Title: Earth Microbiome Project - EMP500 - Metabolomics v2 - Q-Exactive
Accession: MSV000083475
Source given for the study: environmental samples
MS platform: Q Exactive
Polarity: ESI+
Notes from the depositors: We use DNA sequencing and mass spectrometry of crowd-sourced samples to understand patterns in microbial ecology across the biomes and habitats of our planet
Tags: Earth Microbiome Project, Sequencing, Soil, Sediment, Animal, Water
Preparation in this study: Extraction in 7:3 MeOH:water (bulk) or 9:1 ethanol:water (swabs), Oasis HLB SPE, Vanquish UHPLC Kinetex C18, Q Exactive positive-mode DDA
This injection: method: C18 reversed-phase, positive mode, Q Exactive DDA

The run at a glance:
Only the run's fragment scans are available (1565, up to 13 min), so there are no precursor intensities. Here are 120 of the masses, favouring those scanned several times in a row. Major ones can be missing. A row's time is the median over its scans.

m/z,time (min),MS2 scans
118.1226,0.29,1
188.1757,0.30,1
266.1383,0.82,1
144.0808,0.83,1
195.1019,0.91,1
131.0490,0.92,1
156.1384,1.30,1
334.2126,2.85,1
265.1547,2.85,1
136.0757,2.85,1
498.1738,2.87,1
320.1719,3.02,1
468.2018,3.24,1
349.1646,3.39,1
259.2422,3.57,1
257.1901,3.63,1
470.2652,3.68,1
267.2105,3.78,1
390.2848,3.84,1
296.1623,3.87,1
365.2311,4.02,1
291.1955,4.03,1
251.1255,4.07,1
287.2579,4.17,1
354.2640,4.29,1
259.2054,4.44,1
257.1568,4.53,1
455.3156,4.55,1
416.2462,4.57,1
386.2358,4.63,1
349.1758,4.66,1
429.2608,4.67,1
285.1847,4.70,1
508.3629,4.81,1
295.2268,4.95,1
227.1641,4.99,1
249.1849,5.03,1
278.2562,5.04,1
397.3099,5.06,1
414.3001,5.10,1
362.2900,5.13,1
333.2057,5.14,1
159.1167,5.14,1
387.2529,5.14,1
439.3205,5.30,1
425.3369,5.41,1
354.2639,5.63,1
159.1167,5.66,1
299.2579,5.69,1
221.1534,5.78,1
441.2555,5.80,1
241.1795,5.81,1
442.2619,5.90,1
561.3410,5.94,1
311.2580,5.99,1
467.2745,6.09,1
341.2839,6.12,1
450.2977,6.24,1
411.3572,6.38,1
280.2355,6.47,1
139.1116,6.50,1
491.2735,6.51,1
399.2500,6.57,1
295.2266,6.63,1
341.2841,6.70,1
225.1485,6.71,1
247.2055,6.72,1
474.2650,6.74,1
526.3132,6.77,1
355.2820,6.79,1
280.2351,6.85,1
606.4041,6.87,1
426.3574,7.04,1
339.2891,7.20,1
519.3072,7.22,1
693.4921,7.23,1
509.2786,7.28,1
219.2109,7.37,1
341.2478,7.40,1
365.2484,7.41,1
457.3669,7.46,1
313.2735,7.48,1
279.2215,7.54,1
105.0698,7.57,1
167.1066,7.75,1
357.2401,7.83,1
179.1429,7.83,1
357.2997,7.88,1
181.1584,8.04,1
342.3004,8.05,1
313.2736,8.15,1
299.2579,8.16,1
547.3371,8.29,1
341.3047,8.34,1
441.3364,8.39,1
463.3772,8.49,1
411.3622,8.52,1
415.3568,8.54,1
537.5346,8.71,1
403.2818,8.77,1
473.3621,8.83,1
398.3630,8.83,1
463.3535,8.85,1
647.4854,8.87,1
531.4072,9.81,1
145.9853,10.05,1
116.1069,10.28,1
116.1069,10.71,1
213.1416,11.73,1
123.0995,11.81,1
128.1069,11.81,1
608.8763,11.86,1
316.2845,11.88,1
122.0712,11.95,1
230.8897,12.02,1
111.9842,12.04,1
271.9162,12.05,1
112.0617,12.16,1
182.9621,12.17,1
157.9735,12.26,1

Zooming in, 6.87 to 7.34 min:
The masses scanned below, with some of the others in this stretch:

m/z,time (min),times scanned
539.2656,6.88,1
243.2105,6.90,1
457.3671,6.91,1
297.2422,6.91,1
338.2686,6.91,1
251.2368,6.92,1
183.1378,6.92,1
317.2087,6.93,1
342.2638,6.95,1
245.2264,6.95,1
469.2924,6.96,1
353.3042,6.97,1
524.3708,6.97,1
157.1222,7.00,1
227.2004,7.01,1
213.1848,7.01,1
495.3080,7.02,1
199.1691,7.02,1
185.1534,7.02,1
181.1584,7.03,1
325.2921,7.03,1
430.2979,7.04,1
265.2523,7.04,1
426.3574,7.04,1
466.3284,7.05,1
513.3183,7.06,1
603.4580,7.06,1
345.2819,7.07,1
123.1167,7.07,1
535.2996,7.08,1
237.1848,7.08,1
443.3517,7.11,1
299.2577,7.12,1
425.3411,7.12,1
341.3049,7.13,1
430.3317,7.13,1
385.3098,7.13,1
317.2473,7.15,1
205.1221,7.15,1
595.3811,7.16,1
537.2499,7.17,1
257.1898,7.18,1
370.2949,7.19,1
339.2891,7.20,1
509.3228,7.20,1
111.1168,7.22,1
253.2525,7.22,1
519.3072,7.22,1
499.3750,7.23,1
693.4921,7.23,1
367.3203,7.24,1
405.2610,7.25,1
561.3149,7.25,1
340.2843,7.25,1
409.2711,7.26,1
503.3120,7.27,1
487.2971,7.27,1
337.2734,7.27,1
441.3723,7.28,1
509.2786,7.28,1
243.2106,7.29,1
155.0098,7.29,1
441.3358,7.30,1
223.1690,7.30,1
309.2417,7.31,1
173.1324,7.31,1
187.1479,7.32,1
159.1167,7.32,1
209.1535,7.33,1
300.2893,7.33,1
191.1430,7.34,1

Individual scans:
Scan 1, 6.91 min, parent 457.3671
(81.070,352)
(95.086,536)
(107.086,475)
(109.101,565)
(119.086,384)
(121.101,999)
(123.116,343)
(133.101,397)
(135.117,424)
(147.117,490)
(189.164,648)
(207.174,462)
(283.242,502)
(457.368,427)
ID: Composition C30H49O3+; not identified further.
Assigned peaks: 81.070: C6H9+ | 95.086: C7H11+ | 107.086: C8H11+ | 109.101: C8H13+ | 119.086: C9H11+ | 123.116: C9H15+ | 189.164: C14H21+ | 207.174: C14H23O+ | 283.242: C21H31+ | 457.368: precursor

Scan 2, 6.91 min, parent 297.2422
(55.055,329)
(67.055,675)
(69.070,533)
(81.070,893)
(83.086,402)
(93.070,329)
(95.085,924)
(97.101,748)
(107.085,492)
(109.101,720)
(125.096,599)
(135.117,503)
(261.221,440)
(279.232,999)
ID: Composition C18H33O3+; not identified further.
Assigned peaks: 55.055: C4H7+ | 67.055: C5H7+ | 69.070: C5H9+ | 81.070: C6H9+ | 83.086: C6H11+ | 93.070: C7H9+ | 95.085: C7H11+ | 97.101: C7H13+ | 107.085: C8H11+ | 109.101: C8H13+ | 125.096: C8H13O+ | 261.221: C18H29O+ | 279.232: C18H31O2+

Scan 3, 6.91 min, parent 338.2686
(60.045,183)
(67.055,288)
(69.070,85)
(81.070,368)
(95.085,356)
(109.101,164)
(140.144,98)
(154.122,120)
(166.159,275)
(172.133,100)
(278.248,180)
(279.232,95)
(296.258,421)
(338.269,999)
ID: Composition C20H36NO3+; not identified further.
Assigned peaks: 60.045: C2H6NO+ | 67.055: C5H7+ | 69.070: C5H9+ | 81.070: C6H9+ | 95.085: C7H11+ | 109.101: C8H13+ | 140.144: C9H18N+ | 154.122: C9H16NO+ | 166.159: C11H20N+ | 172.133: C9H18NO2+ | 278.248: C18H32NO+ | 279.232: C18H31O2+ | 296.258: C18H34NO2+ | 338.269: precursor

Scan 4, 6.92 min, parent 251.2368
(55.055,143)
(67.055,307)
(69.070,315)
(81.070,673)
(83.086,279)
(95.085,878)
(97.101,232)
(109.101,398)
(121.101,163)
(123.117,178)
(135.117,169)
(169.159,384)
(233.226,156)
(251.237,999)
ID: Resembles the [M+H-H2O]+ spectrum of FA 18:1 (m/z 265.2526); the precursor differs by -CH2. Ion formula C17H31O+. The formula is firmer than the structure.
Assigned peaks: 55.055: C4H7+ | 67.055: C5H7+ | 69.070: C5H9+ | 81.070: C6H9+ | 83.086: C6H11+ | 95.085: C7H11+ | 97.101: C7H13+ | 109.101: C8H13+ | 123.117: C9H15+ | 233.226: C17H29+ | 251.237: precursor

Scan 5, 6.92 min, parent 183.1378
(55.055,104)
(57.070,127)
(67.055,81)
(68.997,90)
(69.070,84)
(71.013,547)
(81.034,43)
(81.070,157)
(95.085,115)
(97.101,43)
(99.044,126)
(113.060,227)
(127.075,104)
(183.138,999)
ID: Composition C11H19O2+; not identified further.
Assigned peaks: 55.055: C4H7+ | 57.070: C4H9+ | 67.055: C5H7+ | 68.997: C3HO2+ | 69.070: C5H9+ | 71.013: C3H3O2+ | 81.034: C5H5O+ | 81.070: C6H9+ | 95.085: C7H11+ | 97.101: C7H13+ | 99.044: C5H7O2+ | 113.060: C6H9O2+ | 127.075: C7H11O2+ | 183.138: precursor

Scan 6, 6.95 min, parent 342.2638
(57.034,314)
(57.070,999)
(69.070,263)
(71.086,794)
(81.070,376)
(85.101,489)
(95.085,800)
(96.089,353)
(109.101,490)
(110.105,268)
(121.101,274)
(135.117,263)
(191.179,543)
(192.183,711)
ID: C19H36NO4+; most likely C19H32O4 as [M+NH4]+. No structure assigned.
Assigned peaks: 57.034: C3H5O+ | 57.070: C4H9+ | 69.070: C5H9+ | 71.086: C5H11+ | 81.070: C6H9+ | 85.101: C6H13+ | 95.085: C7H11+ | 109.101: C8H13+ | 191.179: C14H23+

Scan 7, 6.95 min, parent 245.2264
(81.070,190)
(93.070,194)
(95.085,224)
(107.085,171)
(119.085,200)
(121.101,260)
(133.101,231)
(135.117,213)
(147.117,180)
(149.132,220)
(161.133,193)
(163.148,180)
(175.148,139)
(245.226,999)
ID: Composition C18H29+; not identified further.
Assigned peaks: 81.070: C6H9+ | 93.070: C7H9+ | 95.085: C7H11+ | 107.085: C8H11+ | 119.085: C9H11+ | 149.132: C11H17+ | 161.133: C12H17+ | 163.148: C12H19+ | 175.148: C13H19+ | 245.226: precursor

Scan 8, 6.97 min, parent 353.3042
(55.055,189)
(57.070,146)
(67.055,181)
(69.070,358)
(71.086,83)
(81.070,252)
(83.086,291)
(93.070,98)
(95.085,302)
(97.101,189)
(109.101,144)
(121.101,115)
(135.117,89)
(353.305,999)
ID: Composition C22H41O3+; not identified further.
Assigned peaks: 55.055: C4H7+ | 57.070: C4H9+ | 67.055: C5H7+ | 69.070: C5H9+ | 71.086: C5H11+ | 81.070: C6H9+ | 83.086: C6H11+ | 93.070: C7H9+ | 95.085: C7H11+ | 97.101: C7H13+ | 109.101: C8H13+ | 353.305: precursor

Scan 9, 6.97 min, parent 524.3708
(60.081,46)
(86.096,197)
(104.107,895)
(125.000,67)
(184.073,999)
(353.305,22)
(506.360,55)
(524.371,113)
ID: LPC 18:0, C26H54NO7P, [M+H]+; lysophosphatidylcholine by its class-specific fragments. Branching and the place of the chain on the backbone are not determined.
Assigned peaks: 60.081: C3H10N+ | 86.096: C5H12N+ | 104.107: C5H14NO+ | 125.000: C2H6O4P+ | 184.073: C5H15NO4P+ | 506.360: C26H53NO6P+ | 524.371: precursor

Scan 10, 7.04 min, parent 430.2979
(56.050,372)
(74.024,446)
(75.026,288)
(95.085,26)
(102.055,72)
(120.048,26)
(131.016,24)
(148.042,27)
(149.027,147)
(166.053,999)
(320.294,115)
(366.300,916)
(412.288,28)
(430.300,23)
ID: C23H44NO4S+; most likely C23H43NO4S as [M+H]+. No structure assigned. Class: Carboxylic acids and derivatives.
Assigned peaks: 56.050: C3H6N+ | 74.024: C2H4NO2+ | 75.026: C3H7S+ | 102.055: C4H8NO2+ | 149.027: C5H9O3S+ | 166.053: C5H12NO3S+ | 320.294: C21H38NO+ | 366.300: C22H40NO3+ | 430.300: precursor

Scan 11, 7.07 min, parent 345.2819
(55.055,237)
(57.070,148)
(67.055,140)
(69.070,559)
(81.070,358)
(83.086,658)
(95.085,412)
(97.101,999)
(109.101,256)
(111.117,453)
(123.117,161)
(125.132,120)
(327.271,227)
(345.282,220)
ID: C20H41O2S+ fits the precursor's mass; [M+H]+ of C20H40O2S. Structure not assigned.
Assigned peaks: 55.055: C4H7+ | 57.070: C4H9+ | 67.055: C5H7+ | 69.070: C5H9+ | 81.070: C6H9+ | 83.086: C6H11+ | 95.085: C7H11+ | 97.101: C7H13+ | 109.101: C8H13+ | 111.117: C8H15+ | 123.117: C9H15+ | 125.132: C9H17+ | 327.271: C20H39OS+ | 345.282: precursor

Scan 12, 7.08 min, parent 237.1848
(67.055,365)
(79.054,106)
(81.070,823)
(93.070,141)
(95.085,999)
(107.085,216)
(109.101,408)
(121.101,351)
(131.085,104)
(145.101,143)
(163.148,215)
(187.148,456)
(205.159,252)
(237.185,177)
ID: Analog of FA 18:3 methyl ester; mass difference -56.0626, -C4H8. That gives C15H24O2 ([M+H]+). Reads as C4H8 fewer (shorter chain). The formula is firmer than the structure.
Assigned peaks: 67.055: C5H7+ | 79.054: C6H7+ | 81.070: C6H9+ | 93.070: C7H9+ | 95.085: C7H11+ | 107.085: C8H11+ | 109.101: C8H13+ | 163.148: C12H19+ | 187.148: C14H19+ | 205.159: C14H21O+ | 237.185: precursor

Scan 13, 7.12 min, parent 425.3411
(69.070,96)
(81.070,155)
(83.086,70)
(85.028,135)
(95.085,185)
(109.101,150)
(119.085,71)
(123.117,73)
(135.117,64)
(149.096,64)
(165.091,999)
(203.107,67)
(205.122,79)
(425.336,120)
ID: [M+H]+ of C29H44O2; a weak lead is alpha-Tocotrienol, CC(C)=CCCC(C)=CCCC(C)=CCCC1(C)CCc2c(C)c(O)c(C)c(C)c2O1 or something close to it.
Assigned peaks: 69.070: C5H9+ | 81.070: C6H9+ | 83.086: C6H11+ | 85.028: C4H5O2+ | 95.085: C7H11+ | 109.101: C8H13+ | 119.085: C9H11+ | 123.117: C9H15+ | 149.096: C10H13O+ | 165.091: C10H13O2+ | 203.107: C13H15O2+ | 205.122: C13H17O2+ | 425.336: precursor
Ranked candidates for C29H44O2 [M+H]+: alpha-Tocotrienol, CC(C)=CCCC(C)=CCCC(C)=CCCC1(C)CCc2c(C)c(O)c(C)c(C)c2O1 (0.39) | C=CC(=C(C)CCC=C(C)CCCC(C)C)C1(C)CCc2c(C)c(O)c(C)c(C)c2O1 (0.03) | not listed (0.58)

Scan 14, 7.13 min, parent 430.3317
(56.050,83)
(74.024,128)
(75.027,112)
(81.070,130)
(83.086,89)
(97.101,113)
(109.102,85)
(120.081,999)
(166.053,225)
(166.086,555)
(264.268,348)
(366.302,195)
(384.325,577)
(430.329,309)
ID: C27H44NO3+; most likely C27H43NO3 as [M+H]+. No structure assigned.
Assigned peaks: 56.050: C3H6N+ | 74.024: C2H4NO2+ | 81.070: C6H9+ | 83.086: C6H11+ | 97.101: C7H13+ | 109.102: C8H13+ | 120.081: C8H10N+ | 166.086: C9H12NO2+ | 264.268: C18H34N+ | 384.325: C26H42NO+ | 430.329: precursor

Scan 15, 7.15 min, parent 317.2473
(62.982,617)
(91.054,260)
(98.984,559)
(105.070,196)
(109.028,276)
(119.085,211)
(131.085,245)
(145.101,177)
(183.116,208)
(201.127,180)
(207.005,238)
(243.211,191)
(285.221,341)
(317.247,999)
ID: Composition C21H33O2+; not identified further.
Assigned peaks: 91.054: C7H7+ | 105.070: C8H9+ | 109.028: C6H5O2+ | 119.085: C9H11+ | 131.085: C10H11+ | 145.101: C11H13+ | 201.127: C14H17O+ | 243.211: C18H27+ | 285.221: C20H29O+ | 317.247: precursor

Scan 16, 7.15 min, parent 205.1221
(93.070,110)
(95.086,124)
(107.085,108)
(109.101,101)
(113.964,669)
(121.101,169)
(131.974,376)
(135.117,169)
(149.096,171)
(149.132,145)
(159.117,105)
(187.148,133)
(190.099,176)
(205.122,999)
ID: C13H17O2+; most likely C13H16O2 as [M+H]+. No structure assigned. A better scan would help confirm this.
Assigned peaks: 93.070: C7H9+ | 95.086: C7H11+ | 107.085: C8H11+ | 109.101: C8H13+ | 149.096: C10H13O+ | 149.132: C11H17+ | 159.117: C12H15+ | 190.099: C12H14O2+• | 205.122: precursor
Ranked candidates for C13H16O2 [M+H]+: 2,5,7,8-tetramethyl-2H-chromen-6-ol, Cc1c(C)c2c(c(C)c1O)C=CC(C)O2 (0.39) | 2,2,3,5,6-pentamethyl-1-benzofuran-4-one, CC1=C(C)C(=O)C2=C(C)C(C)(C)OC2=C1 (0.03) | not listed (0.58)

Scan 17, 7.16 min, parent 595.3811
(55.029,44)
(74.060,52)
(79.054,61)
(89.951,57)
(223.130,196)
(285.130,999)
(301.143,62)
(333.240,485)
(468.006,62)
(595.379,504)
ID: Low-mass fragments fit 79.054 C6H7+, 74.060 C3H8NO+.

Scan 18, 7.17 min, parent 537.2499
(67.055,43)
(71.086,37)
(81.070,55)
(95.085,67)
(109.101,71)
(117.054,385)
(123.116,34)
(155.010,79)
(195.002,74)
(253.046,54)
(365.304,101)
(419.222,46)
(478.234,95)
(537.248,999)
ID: Formula candidates: C26H42NaO8S+, score 0.09. Low-mass fragments fit 117.054 C5H9O3+, 109.101 C8H13+, 95.085 C7H11+, 81.070 C6H9+, 71.086 C5H11+, 67.055 C5H7+.

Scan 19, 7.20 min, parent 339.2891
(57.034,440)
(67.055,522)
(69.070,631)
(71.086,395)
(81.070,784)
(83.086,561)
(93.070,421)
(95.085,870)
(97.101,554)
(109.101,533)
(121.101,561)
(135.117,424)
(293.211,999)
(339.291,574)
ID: Composition C21H39O3+; not identified further.
Assigned peaks: 57.034: C3H5O+ | 67.055: C5H7+ | 69.070: C5H9+ | 71.086: C5H11+ | 81.070: C6H9+ | 83.086: C6H11+ | 93.070: C7H9+ | 95.085: C7H11+ | 97.101: C7H13+ | 109.101: C8H13+ | 339.291: precursor

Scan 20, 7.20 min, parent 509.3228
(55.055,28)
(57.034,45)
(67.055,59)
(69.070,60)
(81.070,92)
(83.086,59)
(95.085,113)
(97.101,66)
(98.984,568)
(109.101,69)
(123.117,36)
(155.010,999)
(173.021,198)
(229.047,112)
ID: Tentatively the lipid LPG O-19:2 (C25H49O8P, [M+H]+).
Assigned peaks: 57.034: C3H5O+ | 67.055: C5H7+ | 69.070: C5H9+ | 81.070: C6H9+ | 83.086: C6H11+ | 95.085: C7H11+ | 97.101: C7H13+ | 98.984: H4O4P+ | 109.101: C8H13+ | 155.010: C3H8O5P+ | 173.021: C3H10O6P+ | 229.047: C6H14O7P+

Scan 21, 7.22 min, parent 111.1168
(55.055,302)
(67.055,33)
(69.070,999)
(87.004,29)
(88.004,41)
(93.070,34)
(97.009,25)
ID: Composition C8H15+; not identified further.
Assigned peaks: 55.055: C4H7+ | 69.070: C5H9+

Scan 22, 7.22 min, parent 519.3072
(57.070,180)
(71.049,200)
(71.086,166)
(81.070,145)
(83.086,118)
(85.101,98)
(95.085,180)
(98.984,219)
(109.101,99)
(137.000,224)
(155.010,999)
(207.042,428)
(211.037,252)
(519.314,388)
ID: Tentative composition C24H49NaO8P+. A better scan would help confirm this.
Assigned peaks: 57.070: C4H9+ | 71.049: C4H7O+ | 71.086: C5H11+ | 81.070: C6H9+ | 83.086: C6H11+ | 85.101: C6H13+ | 95.085: C7H11+ | 109.101: C8H13+

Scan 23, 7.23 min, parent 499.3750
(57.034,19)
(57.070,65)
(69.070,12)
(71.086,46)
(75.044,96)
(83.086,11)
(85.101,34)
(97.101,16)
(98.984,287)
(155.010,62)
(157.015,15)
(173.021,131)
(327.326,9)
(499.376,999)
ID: Tentative composition C27H51N2O6+. This ion alone may not settle the call.

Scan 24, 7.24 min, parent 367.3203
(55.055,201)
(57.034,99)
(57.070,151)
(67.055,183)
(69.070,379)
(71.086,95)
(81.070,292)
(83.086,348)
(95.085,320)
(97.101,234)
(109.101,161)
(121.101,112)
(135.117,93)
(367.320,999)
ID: Composition C23H43O3+; not identified further.
Assigned peaks: 55.055: C4H7+ | 57.034: C3H5O+ | 57.070: C4H9+ | 67.055: C5H7+ | 69.070: C5H9+ | 71.086: C5H11+ | 81.070: C6H9+ | 83.086: C6H11+ | 95.085: C7H11+ | 97.101: C7H13+ | 109.101: C8H13+ | 367.320: precursor

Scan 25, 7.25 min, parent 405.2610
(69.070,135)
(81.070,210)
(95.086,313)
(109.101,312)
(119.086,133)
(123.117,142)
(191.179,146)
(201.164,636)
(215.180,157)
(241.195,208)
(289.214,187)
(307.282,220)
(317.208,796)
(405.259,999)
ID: C22H38NaO5+; most likely C22H38O5 as [M+Na]+. No structure assigned.
Assigned peaks: 69.070: C5H9+ | 81.070: C6H9+ | 95.086: C7H11+ | 109.101: C8H13+ | 119.086: C9H11+ | 123.117: C9H15+ | 191.179: C14H23+ | 201.164: C15H21+ | 215.180: C16H23+ | 289.214: C17H30NaO2+ | 317.208: C18H30NaO3+ | 405.259: precursor

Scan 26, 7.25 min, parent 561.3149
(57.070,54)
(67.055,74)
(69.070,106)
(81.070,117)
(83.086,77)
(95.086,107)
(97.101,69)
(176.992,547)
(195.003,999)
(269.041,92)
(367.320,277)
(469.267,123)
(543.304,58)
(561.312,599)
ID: Low-mass fragments fit 97.101 C7H13+, 95.086 C7H11+, 83.086 C6H11+, 81.070 C6H9+, 69.070 C5H9+, 67.055 C5H7+, 57.070 C4H9+.

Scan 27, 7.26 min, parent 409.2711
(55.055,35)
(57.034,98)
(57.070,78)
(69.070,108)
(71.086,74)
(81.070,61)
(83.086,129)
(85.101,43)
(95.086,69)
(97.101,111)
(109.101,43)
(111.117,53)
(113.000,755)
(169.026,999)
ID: C20H42O6P+; most likely C20H41O6P as [M+H]+. No structure assigned.
Assigned peaks: 57.034: C3H5O+ | 57.070: C4H9+ | 69.070: C5H9+ | 71.086: C5H11+ | 81.070: C6H9+ | 83.086: C6H11+ | 85.101: C6H13+ | 95.086: C7H11+ | 97.101: C7H13+ | 109.101: C8H13+ | 111.117: C8H15+ | 113.000: CH6O4P+ | 169.026: C4H10O5P+
Ranked candidates for C20H41O6P [M+H]+: CCCCCCCCCCCCCCCC1OCC(COP(=O)(O)OC)O1 (in silico) (0.19) | not listed (0.81)

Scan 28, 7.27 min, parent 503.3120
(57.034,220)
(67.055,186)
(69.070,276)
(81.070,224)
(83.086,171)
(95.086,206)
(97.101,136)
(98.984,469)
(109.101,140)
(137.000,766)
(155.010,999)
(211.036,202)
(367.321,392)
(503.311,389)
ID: Formula candidates: C26H48O7P+, score 0.15. Low-mass fragments fit 109.101 C8H13+, 97.101 C7H13+, 95.086 C7H11+, 83.086 C6H11+, 81.070 C6H9+, 69.070 C5H9+, 67.055 C5H7+, 57.034 C3H5O+.

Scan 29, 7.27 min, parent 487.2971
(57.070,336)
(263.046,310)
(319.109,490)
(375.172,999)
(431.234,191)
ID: [M+H]+ of C29H43O4P; best candidate, uncertain: CC(C)(C)c1cc2c(c(C(C)(C)C)c1)OP(=O)(O)Oc1c(cc(C(C)(C)C)cc1C(C)(C)C)C2.
Assigned peaks: 57.070: C4H9+ | 263.046: C13H12O4P+ | 319.109: C17H20O4P+ | 375.172: C21H28O4P+ | 431.234: C25H36O4P+
Ranked candidates for C29H43O4P [M+H]+: CC(C)(C)c1cc2c(c(C(C)(C)C)c1)OP(=O)(O)Oc1c(cc(C(C)(C)C)cc1C(C)(C)C)C2 (0.54) | CC(C)(C)c1ccc2c(C(C)(C)C)c1Cc1c(C(C)(C)C)ccc(c1C(C)(C)C)OP(=O)(O)O2 (0.04) | COP1(=O)Oc2c(cc(C(C)(C)C)cc2C(C)(C)C)-c2cc(C(C)(C)C)cc(C(C)(C)C)c2O1 (0.04) | CC(C)(C)c1cc2c(c(C(C)(C)C)c1)Cc1c(cc(C(C)(C)C)cc1C(C)(C)C)OP(=O)(O)O2 (0.04) | not listed (0.34)

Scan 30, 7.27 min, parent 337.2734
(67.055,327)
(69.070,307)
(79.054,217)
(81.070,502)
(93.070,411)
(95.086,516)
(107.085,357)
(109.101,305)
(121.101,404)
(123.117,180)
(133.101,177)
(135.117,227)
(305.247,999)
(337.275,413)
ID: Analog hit: FA 18:1;O methyl ester | [M+H-H2O]+ | delta +42.0106 | +C2H2O. Ion formula C21H37O3+. Likely change: an acetyl group added. The formula is firmer than the structure.
Assigned peaks: 67.055: C5H7+ | 69.070: C5H9+ | 79.054: C6H7+ | 81.070: C6H9+ | 93.070: C7H9+ | 95.086: C7H11+ | 107.085: C8H11+ | 109.101: C8H13+ | 123.117: C9H15+ | 305.247: C20H33O2+ | 337.275: precursor

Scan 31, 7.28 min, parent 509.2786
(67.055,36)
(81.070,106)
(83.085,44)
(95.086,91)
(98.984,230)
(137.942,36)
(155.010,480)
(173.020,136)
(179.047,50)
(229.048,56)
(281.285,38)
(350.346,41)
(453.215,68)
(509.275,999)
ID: Comes out with scan 29, and the two masses fit one molecule, C29H43O4P, as [M+H]+ there and [M+Na]+ here. Going by this scan only: Formula candidates: C24H47O7P2+, score 0.45. Mass differences fit C4H8 to 453.215. Low-mass fragments fit 95.086 C7H11+, 83.085 C6H11+, 81.070 C6H9+, 67.055 C5H7+.

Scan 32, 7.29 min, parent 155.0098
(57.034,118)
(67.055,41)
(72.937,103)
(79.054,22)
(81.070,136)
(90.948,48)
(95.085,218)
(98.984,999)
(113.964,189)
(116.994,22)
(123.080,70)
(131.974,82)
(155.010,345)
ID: Tentative composition C3H8O5P+. A better scan would help confirm this.
Assigned peaks: 57.034: C3H5O+ | 98.984: H4O4P+ | 155.010: precursor

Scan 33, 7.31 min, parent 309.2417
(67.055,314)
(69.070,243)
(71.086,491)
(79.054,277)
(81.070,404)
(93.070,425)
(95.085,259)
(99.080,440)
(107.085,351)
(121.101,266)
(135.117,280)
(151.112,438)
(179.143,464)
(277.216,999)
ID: Tentatively the lipid FA 18:3;O methyl ester (C19H32O3, [M+H]+).
Assigned peaks: 67.055: C5H7+ | 69.070: C5H9+ | 71.086: C5H11+ | 79.054: C6H7+ | 81.070: C6H9+ | 93.070: C7H9+ | 95.085: C7H11+ | 99.080: C6H11O+ | 107.085: C8H11+ | 151.112: C10H15O+ | 179.143: C12H19O+ | 277.216: C18H29O2+

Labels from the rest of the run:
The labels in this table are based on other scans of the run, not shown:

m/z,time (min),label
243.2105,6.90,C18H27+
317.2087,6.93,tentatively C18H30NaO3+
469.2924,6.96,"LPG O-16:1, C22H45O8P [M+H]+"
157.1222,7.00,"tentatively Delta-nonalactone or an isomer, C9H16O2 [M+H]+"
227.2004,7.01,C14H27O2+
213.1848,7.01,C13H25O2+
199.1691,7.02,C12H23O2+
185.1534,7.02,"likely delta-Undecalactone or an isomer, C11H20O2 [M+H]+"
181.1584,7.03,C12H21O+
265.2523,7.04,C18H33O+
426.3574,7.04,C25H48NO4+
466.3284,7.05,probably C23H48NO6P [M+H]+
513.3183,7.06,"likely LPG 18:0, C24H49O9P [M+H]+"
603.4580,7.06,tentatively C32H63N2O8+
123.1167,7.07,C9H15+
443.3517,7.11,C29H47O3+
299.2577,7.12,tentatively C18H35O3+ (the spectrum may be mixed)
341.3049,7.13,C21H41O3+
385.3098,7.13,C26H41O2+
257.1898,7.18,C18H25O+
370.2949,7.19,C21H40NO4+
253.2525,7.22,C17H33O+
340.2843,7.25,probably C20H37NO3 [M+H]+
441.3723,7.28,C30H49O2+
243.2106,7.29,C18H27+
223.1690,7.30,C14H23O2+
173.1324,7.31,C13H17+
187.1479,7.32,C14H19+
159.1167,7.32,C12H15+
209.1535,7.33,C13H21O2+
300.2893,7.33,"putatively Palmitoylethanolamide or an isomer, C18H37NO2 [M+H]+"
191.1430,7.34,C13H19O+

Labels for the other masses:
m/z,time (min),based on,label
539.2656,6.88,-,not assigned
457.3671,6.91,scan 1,C30H49O3+
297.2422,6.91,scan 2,C18H33O3+
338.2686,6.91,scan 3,C20H36NO3+
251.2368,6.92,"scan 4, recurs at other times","C17H31O+ (perhaps background, or a peak's tail)"
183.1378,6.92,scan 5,C11H19O2+
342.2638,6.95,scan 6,probably C19H32O4 [M+NH4]+
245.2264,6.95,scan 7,C18H29+
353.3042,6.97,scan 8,C22H41O3+
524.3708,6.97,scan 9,"LPC 18:0, C26H54NO7P [M+H]+"
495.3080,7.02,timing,probably [M+H-H2O]+ of the molecule that gives 513.3183 (likely LPG 18:0)
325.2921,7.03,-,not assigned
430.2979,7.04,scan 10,probably C23H43NO4S [M+H]+
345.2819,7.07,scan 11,probably C20H40O2S [M+H]+
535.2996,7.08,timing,probably [M+Na]+ of the molecule that gives 513.3183 (likely LPG 18:0)
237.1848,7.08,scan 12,probably C15H24O2 [M+H]+
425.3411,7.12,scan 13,"tentatively alpha-Tocotrienol or an isomer, C29H44O2 [M+H]+"
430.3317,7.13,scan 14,probably C27H43NO3 [M+H]+
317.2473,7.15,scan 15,C21H33O2+
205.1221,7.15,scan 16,probably C13H16O2 [M+H]+
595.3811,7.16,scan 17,not assigned
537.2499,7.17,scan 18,not assigned
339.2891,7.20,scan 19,C21H39O3+
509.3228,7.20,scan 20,"tentatively LPG O-19:2, C25H49O8P [M+H]+"
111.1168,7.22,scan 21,C8H15+
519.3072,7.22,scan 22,tentatively C24H49NaO8P+
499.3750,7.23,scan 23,tentatively C27H51N2O6+
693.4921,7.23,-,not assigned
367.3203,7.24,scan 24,C23H43O3+
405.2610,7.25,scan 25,probably C22H38O5 [M+Na]+
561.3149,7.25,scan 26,not assigned
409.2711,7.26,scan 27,probably C20H41O6P [M+H]+
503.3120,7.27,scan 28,not assigned
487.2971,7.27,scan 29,"tentatively CC(C)(C)c1cc2c(c(C(C)(C)C)c1)OP(=O)(O)Oc1c(cc(C(C)(C)C)cc1C(C)(C)C)C2, C29H43O4P [M+H]+, usually a lab contaminant"
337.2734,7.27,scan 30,C21H37O3+
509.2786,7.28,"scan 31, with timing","probably [M+Na]+ of the molecule that gives 487.2971 (C29H43O4P), usually a lab contaminant"
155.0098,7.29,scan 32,tentatively C3H8O5P+
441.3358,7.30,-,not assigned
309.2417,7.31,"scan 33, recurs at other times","tentatively FA 18:3;O methyl ester, C19H32O3 [M+H]+ (perhaps background, or a peak's tail)"

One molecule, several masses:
- At 7.06 min, 3 masses probably come from one molecule, likely LPG 18:0 (C24H49O9P): 513.3183 [M+H]+, 535.2996 [M+Na]+ and 495.3080 [M+H-H2O]+.
- At 7.27 min, 2 masses probably come from one molecule, tentatively CC(C)(C)c1cc2c(c(C(C)(C)C)c1)OP(=O)(O)Oc1c(cc(C(C)(C)C)cc1C(C)(C)C)C2 (C29H43O4P), usually a lab contaminant: 487.2971 [M+H]+ and 509.2786 [M+Na]+.